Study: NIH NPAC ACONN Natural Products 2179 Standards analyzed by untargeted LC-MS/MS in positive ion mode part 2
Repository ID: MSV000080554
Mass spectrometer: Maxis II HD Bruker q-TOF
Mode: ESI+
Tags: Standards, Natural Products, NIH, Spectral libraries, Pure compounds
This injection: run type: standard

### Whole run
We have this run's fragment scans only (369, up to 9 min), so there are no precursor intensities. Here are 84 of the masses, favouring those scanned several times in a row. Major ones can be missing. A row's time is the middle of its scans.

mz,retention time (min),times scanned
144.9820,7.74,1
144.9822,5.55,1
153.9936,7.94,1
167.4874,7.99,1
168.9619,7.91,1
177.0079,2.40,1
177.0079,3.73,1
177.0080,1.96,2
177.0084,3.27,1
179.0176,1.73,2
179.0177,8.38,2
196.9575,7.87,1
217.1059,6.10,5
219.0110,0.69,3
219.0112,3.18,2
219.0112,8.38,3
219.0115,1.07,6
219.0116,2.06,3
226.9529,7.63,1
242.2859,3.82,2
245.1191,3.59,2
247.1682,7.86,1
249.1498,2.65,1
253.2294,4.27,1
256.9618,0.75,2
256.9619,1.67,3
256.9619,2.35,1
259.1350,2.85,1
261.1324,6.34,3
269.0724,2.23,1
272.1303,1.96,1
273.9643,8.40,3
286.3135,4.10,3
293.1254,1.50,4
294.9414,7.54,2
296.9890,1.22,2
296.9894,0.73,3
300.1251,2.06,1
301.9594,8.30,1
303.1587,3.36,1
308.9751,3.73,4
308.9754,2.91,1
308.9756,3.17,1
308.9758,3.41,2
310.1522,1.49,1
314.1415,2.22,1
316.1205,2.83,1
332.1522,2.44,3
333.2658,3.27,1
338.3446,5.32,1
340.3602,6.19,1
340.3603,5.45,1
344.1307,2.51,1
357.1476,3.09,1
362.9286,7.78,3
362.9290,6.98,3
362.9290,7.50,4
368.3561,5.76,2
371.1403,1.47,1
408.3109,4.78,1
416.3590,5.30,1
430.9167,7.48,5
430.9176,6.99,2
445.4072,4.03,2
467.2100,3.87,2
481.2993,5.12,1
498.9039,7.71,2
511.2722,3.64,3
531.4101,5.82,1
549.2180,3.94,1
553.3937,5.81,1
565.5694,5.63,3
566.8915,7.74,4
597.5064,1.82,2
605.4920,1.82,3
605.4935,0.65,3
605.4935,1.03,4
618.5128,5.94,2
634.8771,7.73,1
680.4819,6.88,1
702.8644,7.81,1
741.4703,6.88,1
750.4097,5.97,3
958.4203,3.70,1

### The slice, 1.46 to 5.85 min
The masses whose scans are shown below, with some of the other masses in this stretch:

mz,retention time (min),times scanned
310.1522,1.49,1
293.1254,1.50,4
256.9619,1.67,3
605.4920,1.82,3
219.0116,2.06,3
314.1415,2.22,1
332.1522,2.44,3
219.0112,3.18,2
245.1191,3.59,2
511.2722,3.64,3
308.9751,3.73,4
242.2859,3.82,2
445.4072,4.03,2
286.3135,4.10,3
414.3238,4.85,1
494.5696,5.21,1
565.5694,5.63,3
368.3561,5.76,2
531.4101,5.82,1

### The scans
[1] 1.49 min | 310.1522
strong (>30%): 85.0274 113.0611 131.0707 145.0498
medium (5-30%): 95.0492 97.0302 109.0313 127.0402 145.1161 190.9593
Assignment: Ion C12H24NO8+, likely [M+NH4]+ of C12H20O8; structure open. (p = 0.94)

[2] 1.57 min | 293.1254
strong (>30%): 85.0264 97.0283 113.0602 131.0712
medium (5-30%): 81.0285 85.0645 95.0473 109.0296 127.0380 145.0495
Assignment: Comes out with scan 1, and the two masses fit one molecule, C12H20O8, as [M+NH4]+ there and [M+H]+ here. So this ion is probably C12H21O8+.
Structure candidates for C12H20O8 [M+H]+, most likely first: CC1(C)COC(=O)C1OC1OC(CO)C(O)C(O)C1O, p=0.20 | not listed, p=0.80

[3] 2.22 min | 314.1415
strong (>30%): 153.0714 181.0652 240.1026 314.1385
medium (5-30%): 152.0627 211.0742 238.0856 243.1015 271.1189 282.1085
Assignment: The ion is C18H20NO4+. (p = 1.00)

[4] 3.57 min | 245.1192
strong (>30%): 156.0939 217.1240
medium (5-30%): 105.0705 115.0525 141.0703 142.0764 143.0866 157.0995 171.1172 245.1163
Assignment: The ion is C15H17O3+. (p = 0.99).
Structure candidates for C15H18O4 [M+H-H2O]+, most likely first: COc1cc(C(C)=O)c(OC)c2c1OC(C)(C)C=C2, p=0.15 | Cc1cc2c(c(C)c1CC(=O)O)C(=O)C(C)(C)C2O, p=0.03 | not listed, p=0.82

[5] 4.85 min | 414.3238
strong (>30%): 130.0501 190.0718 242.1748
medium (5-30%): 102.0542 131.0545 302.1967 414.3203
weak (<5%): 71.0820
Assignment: Ion C23H44NO5+, likely [M+H]+ of C23H43NO5; structure open. (p = 0.94)

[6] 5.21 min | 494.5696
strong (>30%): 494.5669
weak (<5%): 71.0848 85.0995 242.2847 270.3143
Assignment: The ion is C34H72N+. (p = 1.00) Class: Organonitrogen compounds.

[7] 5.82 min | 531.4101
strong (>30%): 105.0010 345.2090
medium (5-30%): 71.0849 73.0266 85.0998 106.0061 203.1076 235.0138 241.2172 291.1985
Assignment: Ion C30H59O5S+, likely [M+H]+ of C30H58O5S; structure open. (p = 0.93) Class: Carboxylic acids and derivatives.

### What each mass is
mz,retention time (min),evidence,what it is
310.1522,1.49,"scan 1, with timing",probably [M+NH4]+ of the molecule that gives 293.1254 (C12H20O8)
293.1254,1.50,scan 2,probably C12H20O8 [M+H]+
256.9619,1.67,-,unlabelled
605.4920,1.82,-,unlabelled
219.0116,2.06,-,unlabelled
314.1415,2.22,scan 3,C18H20NO4+
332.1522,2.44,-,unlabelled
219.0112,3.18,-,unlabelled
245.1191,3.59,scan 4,C15H17O3+
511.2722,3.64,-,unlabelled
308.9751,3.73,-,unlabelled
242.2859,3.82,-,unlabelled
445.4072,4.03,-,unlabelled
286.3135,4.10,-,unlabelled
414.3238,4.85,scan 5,probably C23H43NO5 [M+H]+
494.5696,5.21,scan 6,C34H72N+
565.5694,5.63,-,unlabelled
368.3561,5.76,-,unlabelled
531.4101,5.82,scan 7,probably C30H58O5S [M+H]+

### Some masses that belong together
- At 1.50 min, 2 masses probably come from one molecule, C12H20O8: 293.1254 [M+H]+ and 310.1522 [M+NH4]+.